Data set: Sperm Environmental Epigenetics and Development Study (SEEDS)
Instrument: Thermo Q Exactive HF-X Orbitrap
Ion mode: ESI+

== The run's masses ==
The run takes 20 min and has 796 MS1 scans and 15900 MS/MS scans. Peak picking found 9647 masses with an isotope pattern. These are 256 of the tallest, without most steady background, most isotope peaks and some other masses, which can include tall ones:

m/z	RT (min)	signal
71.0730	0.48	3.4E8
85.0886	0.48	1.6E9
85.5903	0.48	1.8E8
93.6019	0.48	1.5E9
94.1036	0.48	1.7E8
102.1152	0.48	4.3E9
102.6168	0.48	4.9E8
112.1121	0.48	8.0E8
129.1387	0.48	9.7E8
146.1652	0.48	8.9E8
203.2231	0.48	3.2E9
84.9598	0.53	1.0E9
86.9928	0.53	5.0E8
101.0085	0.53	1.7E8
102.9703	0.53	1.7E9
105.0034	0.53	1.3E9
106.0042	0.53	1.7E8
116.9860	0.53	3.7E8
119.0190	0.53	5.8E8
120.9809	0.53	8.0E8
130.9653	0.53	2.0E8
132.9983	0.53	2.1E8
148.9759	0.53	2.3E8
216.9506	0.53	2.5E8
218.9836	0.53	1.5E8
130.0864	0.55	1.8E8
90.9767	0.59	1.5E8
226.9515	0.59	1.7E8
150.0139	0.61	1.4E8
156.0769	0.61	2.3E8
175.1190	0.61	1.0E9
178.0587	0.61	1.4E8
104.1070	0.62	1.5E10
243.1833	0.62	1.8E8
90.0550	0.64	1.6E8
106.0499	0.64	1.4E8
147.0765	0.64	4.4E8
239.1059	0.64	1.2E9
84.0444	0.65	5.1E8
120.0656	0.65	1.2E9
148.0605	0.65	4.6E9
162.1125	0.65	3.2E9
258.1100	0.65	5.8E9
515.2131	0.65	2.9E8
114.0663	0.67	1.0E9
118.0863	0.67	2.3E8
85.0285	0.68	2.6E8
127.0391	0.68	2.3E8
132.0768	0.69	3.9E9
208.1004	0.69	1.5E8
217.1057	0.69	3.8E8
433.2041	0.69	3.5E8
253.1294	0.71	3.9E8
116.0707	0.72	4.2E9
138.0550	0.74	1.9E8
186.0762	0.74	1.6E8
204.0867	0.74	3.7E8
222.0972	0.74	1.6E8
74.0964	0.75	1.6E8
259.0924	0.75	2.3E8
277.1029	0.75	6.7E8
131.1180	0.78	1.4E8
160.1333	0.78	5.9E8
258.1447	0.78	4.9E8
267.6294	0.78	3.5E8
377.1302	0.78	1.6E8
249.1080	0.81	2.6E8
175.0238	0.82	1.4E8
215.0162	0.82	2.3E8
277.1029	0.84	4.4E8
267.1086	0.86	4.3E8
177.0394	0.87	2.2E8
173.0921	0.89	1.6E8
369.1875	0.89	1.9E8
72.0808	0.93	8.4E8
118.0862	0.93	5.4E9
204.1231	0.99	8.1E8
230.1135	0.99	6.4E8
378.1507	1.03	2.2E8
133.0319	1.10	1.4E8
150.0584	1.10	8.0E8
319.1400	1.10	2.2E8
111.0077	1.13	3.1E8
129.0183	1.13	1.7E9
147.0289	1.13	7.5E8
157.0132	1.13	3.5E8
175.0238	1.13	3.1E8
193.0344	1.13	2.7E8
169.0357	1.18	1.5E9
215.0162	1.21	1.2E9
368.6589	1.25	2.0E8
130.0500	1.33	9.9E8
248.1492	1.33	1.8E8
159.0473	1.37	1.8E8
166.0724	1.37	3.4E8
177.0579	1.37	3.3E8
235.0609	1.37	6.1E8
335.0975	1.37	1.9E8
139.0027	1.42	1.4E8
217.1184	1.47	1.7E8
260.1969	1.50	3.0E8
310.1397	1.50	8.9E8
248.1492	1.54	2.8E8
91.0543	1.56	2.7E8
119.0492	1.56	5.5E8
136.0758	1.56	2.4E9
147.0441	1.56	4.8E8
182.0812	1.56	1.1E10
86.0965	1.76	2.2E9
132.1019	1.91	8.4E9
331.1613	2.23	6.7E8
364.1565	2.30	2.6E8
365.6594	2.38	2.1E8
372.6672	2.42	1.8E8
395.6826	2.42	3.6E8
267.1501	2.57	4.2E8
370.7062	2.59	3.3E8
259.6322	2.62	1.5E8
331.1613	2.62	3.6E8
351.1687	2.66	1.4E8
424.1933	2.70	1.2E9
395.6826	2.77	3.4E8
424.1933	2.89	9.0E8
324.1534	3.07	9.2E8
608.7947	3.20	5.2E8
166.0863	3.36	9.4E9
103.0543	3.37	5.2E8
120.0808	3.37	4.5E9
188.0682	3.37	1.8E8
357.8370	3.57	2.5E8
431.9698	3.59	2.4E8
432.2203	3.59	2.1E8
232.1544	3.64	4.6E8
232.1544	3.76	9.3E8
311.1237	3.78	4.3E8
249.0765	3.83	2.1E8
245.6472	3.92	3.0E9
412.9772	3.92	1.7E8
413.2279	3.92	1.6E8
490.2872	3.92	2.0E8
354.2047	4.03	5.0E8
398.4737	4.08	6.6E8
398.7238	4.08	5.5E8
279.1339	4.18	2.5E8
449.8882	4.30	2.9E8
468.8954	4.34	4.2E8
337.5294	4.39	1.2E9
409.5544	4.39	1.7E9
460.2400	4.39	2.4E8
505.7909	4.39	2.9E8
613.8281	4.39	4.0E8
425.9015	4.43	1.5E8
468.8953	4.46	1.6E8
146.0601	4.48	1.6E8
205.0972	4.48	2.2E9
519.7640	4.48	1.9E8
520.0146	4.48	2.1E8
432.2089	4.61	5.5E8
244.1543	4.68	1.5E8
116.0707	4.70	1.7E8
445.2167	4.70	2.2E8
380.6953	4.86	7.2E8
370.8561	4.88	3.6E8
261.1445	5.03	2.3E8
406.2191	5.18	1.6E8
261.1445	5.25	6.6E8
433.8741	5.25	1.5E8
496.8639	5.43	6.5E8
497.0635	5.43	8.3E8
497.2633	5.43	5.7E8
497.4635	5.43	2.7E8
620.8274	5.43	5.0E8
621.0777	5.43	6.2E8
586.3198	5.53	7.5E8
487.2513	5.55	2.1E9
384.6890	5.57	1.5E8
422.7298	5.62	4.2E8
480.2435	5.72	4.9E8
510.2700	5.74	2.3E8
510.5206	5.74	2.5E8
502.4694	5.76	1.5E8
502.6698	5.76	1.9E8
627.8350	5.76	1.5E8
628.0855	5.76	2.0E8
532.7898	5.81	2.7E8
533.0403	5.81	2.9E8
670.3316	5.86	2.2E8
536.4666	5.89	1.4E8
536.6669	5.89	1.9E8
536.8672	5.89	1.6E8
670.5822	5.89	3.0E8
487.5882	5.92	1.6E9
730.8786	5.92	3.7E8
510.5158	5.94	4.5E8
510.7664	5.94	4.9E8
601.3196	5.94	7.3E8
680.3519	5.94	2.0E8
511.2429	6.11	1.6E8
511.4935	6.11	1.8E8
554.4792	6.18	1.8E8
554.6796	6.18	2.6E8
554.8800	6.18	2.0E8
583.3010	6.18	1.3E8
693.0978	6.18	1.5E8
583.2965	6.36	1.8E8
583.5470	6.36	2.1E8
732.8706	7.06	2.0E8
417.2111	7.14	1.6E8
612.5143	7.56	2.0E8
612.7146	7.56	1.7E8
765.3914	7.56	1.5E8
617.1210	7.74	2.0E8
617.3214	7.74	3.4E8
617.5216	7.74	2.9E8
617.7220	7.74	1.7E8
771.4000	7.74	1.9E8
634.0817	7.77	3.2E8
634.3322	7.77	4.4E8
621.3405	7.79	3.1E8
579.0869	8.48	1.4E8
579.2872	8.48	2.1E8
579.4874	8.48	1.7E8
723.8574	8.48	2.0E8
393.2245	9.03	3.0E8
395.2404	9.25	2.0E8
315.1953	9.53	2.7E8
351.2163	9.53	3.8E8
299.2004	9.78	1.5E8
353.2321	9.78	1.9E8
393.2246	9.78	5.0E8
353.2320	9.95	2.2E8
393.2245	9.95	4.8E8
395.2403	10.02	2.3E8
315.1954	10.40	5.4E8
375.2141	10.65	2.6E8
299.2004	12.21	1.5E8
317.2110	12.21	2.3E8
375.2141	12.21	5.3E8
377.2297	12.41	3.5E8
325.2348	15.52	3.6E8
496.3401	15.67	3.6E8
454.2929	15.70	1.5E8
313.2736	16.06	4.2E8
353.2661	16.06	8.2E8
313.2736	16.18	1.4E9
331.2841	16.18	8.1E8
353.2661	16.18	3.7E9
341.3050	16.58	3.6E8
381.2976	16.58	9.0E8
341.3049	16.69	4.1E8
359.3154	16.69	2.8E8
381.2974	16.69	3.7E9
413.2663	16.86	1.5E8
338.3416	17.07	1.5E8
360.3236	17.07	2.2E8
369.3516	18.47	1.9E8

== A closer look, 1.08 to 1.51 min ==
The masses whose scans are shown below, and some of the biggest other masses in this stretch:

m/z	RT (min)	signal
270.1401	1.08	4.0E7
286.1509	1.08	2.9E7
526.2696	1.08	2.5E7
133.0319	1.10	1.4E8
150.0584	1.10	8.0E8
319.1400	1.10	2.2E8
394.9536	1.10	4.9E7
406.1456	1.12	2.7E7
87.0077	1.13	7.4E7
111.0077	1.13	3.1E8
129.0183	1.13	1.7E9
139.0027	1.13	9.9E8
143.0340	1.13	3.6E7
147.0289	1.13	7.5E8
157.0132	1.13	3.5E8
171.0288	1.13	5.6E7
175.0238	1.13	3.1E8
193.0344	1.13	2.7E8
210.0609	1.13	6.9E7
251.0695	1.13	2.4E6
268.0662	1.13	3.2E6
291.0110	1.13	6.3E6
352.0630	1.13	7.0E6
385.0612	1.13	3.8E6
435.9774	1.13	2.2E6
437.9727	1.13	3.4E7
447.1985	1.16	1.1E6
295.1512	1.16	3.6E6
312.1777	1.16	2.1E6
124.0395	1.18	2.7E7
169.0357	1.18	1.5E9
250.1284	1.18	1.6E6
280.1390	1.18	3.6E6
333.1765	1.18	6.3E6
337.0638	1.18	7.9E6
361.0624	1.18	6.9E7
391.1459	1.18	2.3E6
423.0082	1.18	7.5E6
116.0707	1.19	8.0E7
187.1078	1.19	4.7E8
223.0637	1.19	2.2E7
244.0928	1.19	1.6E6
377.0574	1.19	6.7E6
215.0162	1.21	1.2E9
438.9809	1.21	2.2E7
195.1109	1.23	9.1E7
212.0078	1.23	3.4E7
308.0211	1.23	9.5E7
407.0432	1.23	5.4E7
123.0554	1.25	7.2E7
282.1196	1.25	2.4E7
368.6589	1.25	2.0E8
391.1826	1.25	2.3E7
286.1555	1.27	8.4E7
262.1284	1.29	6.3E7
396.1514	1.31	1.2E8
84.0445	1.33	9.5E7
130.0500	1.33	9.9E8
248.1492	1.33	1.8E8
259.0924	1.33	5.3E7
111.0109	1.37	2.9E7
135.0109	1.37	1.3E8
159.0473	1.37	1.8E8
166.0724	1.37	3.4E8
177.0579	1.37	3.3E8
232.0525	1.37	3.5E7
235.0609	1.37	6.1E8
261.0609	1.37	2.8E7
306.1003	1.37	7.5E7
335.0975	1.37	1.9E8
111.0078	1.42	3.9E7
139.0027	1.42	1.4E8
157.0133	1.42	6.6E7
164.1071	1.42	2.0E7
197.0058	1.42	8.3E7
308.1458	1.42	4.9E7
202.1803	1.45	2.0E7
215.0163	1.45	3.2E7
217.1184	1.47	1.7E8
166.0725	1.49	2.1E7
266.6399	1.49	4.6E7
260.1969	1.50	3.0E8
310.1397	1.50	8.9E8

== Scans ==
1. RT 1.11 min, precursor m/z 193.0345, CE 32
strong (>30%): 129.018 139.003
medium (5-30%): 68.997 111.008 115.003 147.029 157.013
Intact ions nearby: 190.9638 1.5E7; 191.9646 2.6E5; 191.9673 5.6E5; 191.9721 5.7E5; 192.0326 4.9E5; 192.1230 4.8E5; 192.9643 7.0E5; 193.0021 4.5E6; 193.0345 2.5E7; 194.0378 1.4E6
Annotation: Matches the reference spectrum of Citric acid. Formula C6H8O7, ion [M+H]+, structure O=C(O)CC(O)(CC(=O)O)C(=O)O.

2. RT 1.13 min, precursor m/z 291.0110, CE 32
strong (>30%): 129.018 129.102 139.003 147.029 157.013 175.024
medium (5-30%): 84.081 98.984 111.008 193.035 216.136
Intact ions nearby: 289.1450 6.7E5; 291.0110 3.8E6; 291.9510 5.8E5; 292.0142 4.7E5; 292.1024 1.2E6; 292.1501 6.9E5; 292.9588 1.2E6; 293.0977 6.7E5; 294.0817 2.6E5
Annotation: Low-mass fragments fit 157.013 C6H5O5+, 147.029 C5H7O5+, 129.018 C5H5O4+, 111.008 C5H3O3+. Ranked ion formulas (unconfirmed): C11H8NaO8+ 0.51; C6H12O11P+ 0.47. Top candidate: [M+Na]+ of C11H8O8. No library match.

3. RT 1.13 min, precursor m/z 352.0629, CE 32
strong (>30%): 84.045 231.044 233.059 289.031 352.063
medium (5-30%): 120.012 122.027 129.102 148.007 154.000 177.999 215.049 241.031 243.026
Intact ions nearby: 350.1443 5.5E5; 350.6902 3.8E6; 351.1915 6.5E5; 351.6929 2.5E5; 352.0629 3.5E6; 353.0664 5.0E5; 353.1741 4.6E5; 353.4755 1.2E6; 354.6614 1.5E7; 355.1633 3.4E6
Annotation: Peaks explained: 289.031 C10H13N2O4S2+, 233.059 C8H13N2O4S+, 231.044 C8H11N2O4S+. Likely formula C11H17N3O6S2 ([M+H]+, ion C11H18N3O6S2+). (p = 0.86)

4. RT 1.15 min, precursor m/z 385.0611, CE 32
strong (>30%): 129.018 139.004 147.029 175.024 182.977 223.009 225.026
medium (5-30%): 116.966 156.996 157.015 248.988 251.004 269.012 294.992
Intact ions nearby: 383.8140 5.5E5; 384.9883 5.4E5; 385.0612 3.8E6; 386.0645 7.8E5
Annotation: Elutes with scan 1, and together they fit one molecule, C6H8O7, as [M+H]+ there and [2M+H]+ here. The ion is then C12H17O14+.

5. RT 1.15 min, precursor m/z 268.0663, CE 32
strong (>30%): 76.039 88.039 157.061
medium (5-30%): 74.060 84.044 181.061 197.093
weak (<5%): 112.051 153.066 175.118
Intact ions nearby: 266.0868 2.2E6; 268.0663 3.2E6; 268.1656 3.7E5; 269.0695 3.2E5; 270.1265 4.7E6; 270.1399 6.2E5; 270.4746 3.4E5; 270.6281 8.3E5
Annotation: Low-mass fragments fit 157.061 C6H9N2O3+, 88.039 C3H6NO2+, 76.039 C2H6NO2+, 74.060 C3H8NO+. Ranked ion formulas (unconfirmed): C7H11N5NaO5+ 0.12. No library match.

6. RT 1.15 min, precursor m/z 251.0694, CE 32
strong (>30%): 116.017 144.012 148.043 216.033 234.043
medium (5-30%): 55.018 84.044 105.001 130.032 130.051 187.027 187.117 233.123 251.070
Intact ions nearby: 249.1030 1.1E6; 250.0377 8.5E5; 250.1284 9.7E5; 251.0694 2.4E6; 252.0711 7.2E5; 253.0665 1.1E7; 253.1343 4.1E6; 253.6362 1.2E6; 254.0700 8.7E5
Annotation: Neutral losses: NH3 to 234.043, H2O + NH3 to 216.033. Low-mass fragments fit 84.044 C4H6NO+, 55.018 C3H3O+. Formula: undetermined. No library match.

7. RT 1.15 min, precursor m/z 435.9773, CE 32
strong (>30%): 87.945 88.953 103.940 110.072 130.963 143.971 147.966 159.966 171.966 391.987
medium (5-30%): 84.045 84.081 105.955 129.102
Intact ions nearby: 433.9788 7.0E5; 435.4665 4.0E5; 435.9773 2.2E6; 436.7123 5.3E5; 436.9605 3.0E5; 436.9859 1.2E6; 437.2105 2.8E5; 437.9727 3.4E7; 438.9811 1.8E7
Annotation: Reads as inorganic or metal-containing ion. (p = 0.80)

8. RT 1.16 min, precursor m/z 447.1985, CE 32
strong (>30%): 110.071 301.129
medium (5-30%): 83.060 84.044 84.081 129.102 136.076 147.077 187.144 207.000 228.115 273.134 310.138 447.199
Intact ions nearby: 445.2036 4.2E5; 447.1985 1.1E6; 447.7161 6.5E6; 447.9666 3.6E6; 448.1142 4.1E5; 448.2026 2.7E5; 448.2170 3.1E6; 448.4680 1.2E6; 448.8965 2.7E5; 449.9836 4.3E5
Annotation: Assigned product ions: 301.129 C15H17N4O3+, 110.071 C5H8N3+. Likely NC(=O)CCC(NC(=O)C(Cc1ccc(O)cc1)NC(=O)C(N)Cc1cnc[nH]1)C(=O)O or a close isomer (C20H26N6O6, [M+H]+). (p = 0.73) Likely class: Polypeptides. The spectrum may be mixed.

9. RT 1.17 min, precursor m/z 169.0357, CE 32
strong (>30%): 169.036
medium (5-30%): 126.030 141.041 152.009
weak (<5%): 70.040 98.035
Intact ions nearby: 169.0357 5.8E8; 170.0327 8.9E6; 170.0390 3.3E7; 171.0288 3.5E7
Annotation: Assigned ions: 141.041 C4H5N4O2+, 126.030 C4H4N3O2+, 98.035 C3H4N3O+. [M+H]+, C5H4N4O3, O=c1[nH]c(=O)[nH]c2[nH]c(=O)[nH]c12, Uric acid [level 2]

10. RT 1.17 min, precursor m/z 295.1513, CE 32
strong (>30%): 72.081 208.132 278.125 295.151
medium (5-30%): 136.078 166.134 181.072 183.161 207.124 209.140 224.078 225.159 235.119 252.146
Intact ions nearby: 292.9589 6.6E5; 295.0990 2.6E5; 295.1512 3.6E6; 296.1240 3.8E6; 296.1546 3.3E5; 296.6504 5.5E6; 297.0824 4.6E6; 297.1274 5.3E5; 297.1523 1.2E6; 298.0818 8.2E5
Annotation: Neutral losses: NH3 to 278.125, HNCO to 252.146. Tentative composition C12H19N6O3+. This ion alone may not settle the call. (p = 0.77)

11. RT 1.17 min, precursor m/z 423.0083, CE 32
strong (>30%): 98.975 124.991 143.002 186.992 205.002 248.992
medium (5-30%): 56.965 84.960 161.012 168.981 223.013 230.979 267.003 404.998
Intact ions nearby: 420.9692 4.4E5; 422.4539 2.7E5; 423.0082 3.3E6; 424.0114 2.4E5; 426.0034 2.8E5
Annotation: Reads as calcium adduct ion (CaC13H14NO11Na+). (p = 0.69)

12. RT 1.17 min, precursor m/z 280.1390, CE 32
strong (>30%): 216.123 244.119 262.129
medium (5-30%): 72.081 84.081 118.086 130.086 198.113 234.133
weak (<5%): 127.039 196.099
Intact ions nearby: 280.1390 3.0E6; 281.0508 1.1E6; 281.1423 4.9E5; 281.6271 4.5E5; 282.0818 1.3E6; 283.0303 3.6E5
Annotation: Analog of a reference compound (CC(C)CC(NC(C=O)C(O)C(O)C(O)CO)C(=O)O); mass difference -14.0157, -CH2. 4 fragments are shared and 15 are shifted. Ion C11H22NO7+, neutral C11H21NO7. Probably one CH2 fewer (demethylated form or lower homolog); the site is not known. The scaffold is a hypothesis.

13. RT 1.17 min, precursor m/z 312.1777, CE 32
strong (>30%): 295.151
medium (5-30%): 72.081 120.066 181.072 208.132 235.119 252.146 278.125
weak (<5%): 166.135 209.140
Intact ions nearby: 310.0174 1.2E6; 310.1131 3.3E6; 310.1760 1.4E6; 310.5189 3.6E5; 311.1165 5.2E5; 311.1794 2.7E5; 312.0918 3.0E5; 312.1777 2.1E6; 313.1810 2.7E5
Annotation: Neutral losses: NH3 to 295.151. Tentative composition C12H22N7O3+. (p = 0.79)

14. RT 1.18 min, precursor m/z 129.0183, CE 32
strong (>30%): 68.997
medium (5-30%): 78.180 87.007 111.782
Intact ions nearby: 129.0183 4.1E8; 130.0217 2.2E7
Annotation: Neutral losses: C2H2O to 87.007, C2H4O2 to 68.997. Ion formula C5H5O4+; adduct and structure open. Possibly formed in the source. (p = 0.99)

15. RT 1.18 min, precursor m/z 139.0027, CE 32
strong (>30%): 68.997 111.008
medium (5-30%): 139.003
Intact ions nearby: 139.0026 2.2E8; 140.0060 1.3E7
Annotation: Ion formula C6H3O4+; adduct and structure open. (p = 1.00).
Possible structures for C6H4O5 [M+H-H2O]+ (probability):
2-hydroxy-6-oxopyran-4-carboxylic acid, O=C(O)c1cc(O)oc(=O)c1 (0.05)
4-hydroxy-6-oxopyran-3-carboxylic acid, O=C(O)c1coc(=O)cc1O (0.05)
4-hydroxy-6-oxopyran-2-carboxylic acid, O=C(O)c1cc(O)cc(=O)o1 (0.04)
something else (0.86)

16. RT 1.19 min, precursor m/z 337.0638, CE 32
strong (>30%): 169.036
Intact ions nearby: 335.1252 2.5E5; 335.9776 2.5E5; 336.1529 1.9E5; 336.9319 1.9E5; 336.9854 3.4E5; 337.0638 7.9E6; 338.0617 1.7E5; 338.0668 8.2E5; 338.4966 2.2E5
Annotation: Comes out with scan 9, and together they fit one molecule, C5H4N4O3, as [M+H]+ there and [2M+H]+ here. The ion is then C10H9N8O6+.

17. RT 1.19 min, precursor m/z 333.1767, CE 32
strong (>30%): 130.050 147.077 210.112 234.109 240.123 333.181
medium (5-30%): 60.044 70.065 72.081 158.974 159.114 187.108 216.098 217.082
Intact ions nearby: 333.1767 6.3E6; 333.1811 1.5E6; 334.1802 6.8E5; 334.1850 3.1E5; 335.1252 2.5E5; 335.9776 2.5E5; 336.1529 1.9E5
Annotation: Peaks explained: 240.123 C12H18NO4+, 234.109 C8H16N3O5+, 147.077 C5H11N2O3+. Likely formula C13H24N4O6 ([M+H]+, ion C13H25N4O6+). (p = 0.96).
Possible structures for C13H24N4O6 [M+H]+ (probability):
Val-Ser-Gln, CC(C)C(N)C(=O)NC(CO)C(=O)NC(CCC(N)=O)C(=O)O (0.43)
something else (0.57)

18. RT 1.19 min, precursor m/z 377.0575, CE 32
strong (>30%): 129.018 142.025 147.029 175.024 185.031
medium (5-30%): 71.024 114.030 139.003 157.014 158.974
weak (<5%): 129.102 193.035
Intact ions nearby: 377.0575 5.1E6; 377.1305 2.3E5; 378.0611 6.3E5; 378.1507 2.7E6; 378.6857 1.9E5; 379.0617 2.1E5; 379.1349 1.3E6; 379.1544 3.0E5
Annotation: Low-mass fragments fit 157.014 C6H5O5+, 147.029 C5H7O5+, 129.018 C5H5O4+, 71.024 C2H3N2O+. Ranked ion formulas (unconfirmed): C11H13N4O11+ 0.90. Top candidate: [M+H]+ of C11H12N4O11. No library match.

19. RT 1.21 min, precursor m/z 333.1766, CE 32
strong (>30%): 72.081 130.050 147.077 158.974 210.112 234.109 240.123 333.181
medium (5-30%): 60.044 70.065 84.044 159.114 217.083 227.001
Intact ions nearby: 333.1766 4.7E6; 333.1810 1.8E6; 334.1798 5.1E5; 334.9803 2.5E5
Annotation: Low-mass fragments fit 147.077 C5H11N2O3+, 130.050 C5H8NO3+, 72.081 C4H10N+, 70.065 C4H8N+, 60.044 C2H6NO+. Ranked ion formulas (unconfirmed): C13H25N4O6+ 0.38. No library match.

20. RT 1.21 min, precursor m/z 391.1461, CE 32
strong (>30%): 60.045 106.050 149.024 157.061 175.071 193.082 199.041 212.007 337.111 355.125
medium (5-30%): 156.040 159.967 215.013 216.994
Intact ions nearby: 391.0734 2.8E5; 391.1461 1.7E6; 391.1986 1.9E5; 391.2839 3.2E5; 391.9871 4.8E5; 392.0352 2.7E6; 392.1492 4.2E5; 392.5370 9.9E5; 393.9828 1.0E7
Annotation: Neutral losses: 2 H2O to 355.125. Tentative composition C14H23N4O9+. (p = 0.80).
Possible structures for C14H22N4O9 [M+H]+ (probability):
O=C1CCC(C(=O)NC(CO)C(=O)NC(CO)C(=O)NC(CO)C(=O)O)N1 (in silico) (0.11)
something else (0.89)

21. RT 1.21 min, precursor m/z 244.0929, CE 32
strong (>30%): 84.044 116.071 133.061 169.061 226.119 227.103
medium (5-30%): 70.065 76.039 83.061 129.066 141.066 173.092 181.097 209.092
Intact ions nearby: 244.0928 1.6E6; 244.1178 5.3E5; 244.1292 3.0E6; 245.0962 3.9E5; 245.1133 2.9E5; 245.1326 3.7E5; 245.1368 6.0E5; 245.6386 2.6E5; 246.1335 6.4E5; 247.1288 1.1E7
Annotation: Neutral losses: C2H5NO2 to 169.061. Tentative composition C9H14N3O5+. (p = 0.55) The spectrum may be mixed.

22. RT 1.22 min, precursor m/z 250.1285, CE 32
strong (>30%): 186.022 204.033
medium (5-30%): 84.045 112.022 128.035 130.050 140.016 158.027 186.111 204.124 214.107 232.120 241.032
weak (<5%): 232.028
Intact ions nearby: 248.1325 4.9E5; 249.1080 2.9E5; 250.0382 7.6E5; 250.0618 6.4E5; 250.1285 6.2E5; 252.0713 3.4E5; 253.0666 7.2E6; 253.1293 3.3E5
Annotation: Ion formula C10H20NO6+; adduct and structure open. This ion alone may not settle the call. Much of the strong signal is not assigned to this ion. The spectrum may be mixed.

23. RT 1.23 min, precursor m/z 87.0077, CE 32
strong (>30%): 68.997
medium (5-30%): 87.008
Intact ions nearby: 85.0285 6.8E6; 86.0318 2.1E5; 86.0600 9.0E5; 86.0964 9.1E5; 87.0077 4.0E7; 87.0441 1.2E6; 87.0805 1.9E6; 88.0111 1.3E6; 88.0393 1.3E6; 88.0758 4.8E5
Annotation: Appears at about the same time as scan 14, which has this ion among its fragments, so it may be a piece formed before the scan. Without that clue: Ion formula C3H3O3+; adduct and structure open. (p = 0.99)

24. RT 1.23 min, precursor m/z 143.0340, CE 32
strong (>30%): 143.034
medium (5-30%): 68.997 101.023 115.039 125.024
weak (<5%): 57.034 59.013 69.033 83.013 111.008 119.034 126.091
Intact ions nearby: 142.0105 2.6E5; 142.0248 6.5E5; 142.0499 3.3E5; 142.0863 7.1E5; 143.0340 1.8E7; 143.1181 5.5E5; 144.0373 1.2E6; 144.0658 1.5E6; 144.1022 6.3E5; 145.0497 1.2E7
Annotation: Peaks explained: 125.024 C6H5O3+, 101.023 C4H5O3+, 68.997 C3HO2+. Ion formula C6H7O4+; adduct and structure open. (p = 1.00)

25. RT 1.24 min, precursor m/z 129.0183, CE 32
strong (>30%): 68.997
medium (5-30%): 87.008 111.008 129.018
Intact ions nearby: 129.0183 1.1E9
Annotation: Ion formula C5H5O4+; adduct and structure open. Possibly formed in the source. (p = 0.99)

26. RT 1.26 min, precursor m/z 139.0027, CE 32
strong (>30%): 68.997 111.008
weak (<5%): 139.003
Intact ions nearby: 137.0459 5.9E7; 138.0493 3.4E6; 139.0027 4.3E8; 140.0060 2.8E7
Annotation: Fragments: 111.008 C5H3O3+, 68.997 C3HO2+. Ion formula C6H3O4+; adduct and structure open. (p = 1.00).
Possible structures for C6H4O5 [M+H-H2O]+ (probability):
2-hydroxy-6-oxopyran-4-carboxylic acid, O=C(O)c1cc(O)oc(=O)c1 (0.05)
4-hydroxy-6-oxopyran-3-carboxylic acid, O=C(O)c1coc(=O)cc1O (0.05)
4-hydroxy-6-oxopyran-2-carboxylic acid, O=C(O)c1cc(O)cc(=O)o1 (0.04)
something else (0.86)

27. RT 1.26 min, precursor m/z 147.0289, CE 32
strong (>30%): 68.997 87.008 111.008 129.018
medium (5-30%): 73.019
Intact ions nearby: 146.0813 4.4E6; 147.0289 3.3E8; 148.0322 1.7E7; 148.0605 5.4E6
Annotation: Fragment formulas: 129.018 C5H5O4+, 68.997 C3HO2+. Ion formula C5H7O5+; adduct and structure open. Possibly formed in the source. (p = 1.00)

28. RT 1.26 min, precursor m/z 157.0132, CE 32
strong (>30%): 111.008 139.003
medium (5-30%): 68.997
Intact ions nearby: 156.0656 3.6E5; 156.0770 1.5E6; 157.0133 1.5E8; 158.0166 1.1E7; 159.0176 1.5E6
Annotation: Comes out with scan 1, and together they fit one molecule, C6H8O7, as [M+H]+ there and [M+H-2H2O]+ here. So this ion is probably C6H5O5+.

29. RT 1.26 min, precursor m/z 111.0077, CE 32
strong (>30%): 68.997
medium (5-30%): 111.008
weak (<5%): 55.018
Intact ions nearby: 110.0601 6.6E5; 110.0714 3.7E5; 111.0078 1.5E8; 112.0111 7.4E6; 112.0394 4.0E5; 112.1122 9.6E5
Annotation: Comes out with scan 1, whose fragments include this mass, so it may be a piece broken off in the ion source. Going by this scan only: Ion formula C5H3O3+; adduct and structure open. (p = 0.96)

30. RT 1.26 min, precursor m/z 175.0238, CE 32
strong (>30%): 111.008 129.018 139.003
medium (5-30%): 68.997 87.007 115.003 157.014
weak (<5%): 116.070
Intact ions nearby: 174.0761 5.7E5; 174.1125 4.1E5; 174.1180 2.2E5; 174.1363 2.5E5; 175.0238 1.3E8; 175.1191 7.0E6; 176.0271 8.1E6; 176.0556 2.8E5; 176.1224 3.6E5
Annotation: Appears at about the same time as scan 1, and the two masses fit one molecule, C6H8O7, as [M+H]+ there and [M+H-H2O]+ here. So this ion is probably C6H7O6+.

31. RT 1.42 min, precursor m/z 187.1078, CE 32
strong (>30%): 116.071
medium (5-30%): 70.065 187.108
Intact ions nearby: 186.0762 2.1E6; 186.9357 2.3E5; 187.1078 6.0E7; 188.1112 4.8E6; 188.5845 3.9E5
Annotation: Assigned product ions: 116.071 C5H10NO2+, 70.065 C4H8N+. Ion formula C8H15N2O3+; adduct and structure open. (p = 1.00) Likely class: Carboxylic acids and derivatives. Possibly formed in the source.

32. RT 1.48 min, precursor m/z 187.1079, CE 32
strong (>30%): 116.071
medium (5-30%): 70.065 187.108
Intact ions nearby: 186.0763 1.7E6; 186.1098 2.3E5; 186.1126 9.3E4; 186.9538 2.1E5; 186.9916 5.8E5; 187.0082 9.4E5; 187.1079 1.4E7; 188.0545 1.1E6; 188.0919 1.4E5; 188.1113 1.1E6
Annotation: Ion formula C8H15N2O3+; adduct and structure open. (p = 1.00) Likely class: Carboxylic acids and derivatives. Possibly formed in the source.

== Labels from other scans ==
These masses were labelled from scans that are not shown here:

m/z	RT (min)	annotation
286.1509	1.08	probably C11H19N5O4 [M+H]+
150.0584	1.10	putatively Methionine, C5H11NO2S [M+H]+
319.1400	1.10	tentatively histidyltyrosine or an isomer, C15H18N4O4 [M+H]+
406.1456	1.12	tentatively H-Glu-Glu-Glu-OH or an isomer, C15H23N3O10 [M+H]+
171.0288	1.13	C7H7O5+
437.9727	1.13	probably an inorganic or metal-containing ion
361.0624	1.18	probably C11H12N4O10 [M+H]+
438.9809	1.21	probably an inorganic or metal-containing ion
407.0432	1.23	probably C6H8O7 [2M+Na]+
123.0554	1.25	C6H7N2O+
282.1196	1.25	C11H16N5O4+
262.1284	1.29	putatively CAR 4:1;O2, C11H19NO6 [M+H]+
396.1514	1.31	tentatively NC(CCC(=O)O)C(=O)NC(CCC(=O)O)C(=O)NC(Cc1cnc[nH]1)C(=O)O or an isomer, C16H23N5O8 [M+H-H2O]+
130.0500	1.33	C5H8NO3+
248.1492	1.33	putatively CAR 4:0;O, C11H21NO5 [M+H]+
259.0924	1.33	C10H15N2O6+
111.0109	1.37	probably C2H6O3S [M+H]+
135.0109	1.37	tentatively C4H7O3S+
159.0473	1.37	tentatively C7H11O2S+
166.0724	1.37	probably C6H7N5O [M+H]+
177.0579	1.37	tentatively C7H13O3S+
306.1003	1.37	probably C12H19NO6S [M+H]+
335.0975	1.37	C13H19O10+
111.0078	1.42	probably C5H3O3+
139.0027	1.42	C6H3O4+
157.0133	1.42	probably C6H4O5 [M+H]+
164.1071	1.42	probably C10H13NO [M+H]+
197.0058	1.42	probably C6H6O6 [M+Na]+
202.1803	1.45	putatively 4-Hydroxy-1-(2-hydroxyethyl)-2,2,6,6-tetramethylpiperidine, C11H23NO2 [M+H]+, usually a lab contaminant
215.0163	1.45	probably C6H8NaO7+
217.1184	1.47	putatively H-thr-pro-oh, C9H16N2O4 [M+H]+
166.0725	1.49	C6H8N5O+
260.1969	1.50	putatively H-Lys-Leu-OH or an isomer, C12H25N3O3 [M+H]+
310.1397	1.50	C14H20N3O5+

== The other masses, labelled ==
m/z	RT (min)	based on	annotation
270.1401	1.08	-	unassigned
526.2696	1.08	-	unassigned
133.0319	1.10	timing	probably [M+H-NH3]+ of the molecule that gives 150.0584 (putatively Methionine)
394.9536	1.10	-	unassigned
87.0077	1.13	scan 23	C3H3O3+
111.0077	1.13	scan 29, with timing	C5H3O3+, probably an in-source fragment of the molecule that gives 193.0344 (putatively Citric acid)
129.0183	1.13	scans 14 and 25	C5H5O4+
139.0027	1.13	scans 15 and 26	C6H3O4+
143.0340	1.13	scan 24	C6H7O4+
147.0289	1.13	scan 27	C5H7O5+
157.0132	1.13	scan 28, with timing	probably [M+H-2H2O]+ of the molecule that gives 193.0344 (putatively Citric acid)
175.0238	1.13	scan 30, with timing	probably [M+H-H2O]+ of the molecule that gives 193.0344 (putatively Citric acid)
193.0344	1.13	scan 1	putatively Citric acid, C6H8O7 [M+H]+
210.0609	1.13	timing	probably [M+NH4]+ of the molecule that gives 193.0344 (putatively Citric acid)
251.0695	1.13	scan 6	unassigned
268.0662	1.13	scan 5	unassigned
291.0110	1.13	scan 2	unassigned
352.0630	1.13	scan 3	probably C11H17N3O6S2 [M+H]+
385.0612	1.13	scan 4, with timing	probably [2M+H]+ of the molecule that gives 193.0344 (putatively Citric acid)
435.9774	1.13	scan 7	probably an inorganic or metal-containing ion
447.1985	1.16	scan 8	likely NC(=O)CCC(NC(=O)C(Cc1ccc(O)cc1)NC(=O)C(N)Cc1cnc[nH]1)C(=O)O or an isomer, C20H26N6O6 [M+H]+ (the spectrum may be mixed)
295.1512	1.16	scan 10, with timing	C12H19N6O3+, probably an in-source fragment of the molecule that gives 312.1777 (tentatively C12H22N7O3+)
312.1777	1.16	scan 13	tentatively C12H22N7O3+
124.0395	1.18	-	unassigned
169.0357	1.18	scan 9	putatively Uric acid, C5H4N4O3 [M+H]+
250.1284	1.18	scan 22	probably C10H20NO6+ (the spectrum may be mixed)
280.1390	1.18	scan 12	C11H22NO7+
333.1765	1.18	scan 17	probably C13H24N4O6 [M+H]+
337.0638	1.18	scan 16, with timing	probably [2M+H]+ of the molecule that gives 169.0357 (putatively Uric acid)
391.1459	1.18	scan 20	tentatively C14H23N4O9+
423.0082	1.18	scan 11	probably a calcium adduct ion
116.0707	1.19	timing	probably an in-source fragment of the molecule that gives 187.1078 (C8H15N2O3+)
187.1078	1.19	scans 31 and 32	C8H15N2O3+
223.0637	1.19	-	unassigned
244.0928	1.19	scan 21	tentatively C9H14N3O5+ (the spectrum may be mixed)
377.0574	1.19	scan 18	unassigned
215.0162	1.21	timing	probably [M+Na]+ of the molecule that gives 407.0432 (C6H8O7)
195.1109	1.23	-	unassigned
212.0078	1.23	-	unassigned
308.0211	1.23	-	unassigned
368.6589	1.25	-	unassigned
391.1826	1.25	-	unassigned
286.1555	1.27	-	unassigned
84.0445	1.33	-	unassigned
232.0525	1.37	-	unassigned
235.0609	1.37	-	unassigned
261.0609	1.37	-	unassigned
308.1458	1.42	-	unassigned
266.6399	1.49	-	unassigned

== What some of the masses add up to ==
- At 1.10 min, 2 masses probably come from one molecule, putatively Methionine (C5H11NO2S): 150.0584 [M+H]+ and 133.0319 [M+H-NH3]+.
- At 1.13 min, 6 masses probably come from one molecule, putatively Citric acid (C6H8O7): 193.0344 [M+H]+, 210.0609 [M+NH4]+, 175.0238 [M+H-H2O]+, 157.0132 [M+H-2H2O]+, 385.0612 [2M+H]+ and 111.0077 fragment.
- At 1.18 min, 2 masses probably come from one molecule, putatively Uric acid (C5H4N4O3): 169.0357 [M+H]+ and 337.0638 [2M+H]+.
- At 1.23 min, 2 masses probably come from one molecule, C6H8O7: 407.0432 [2M+Na]+ and 215.0162 [M+Na]+.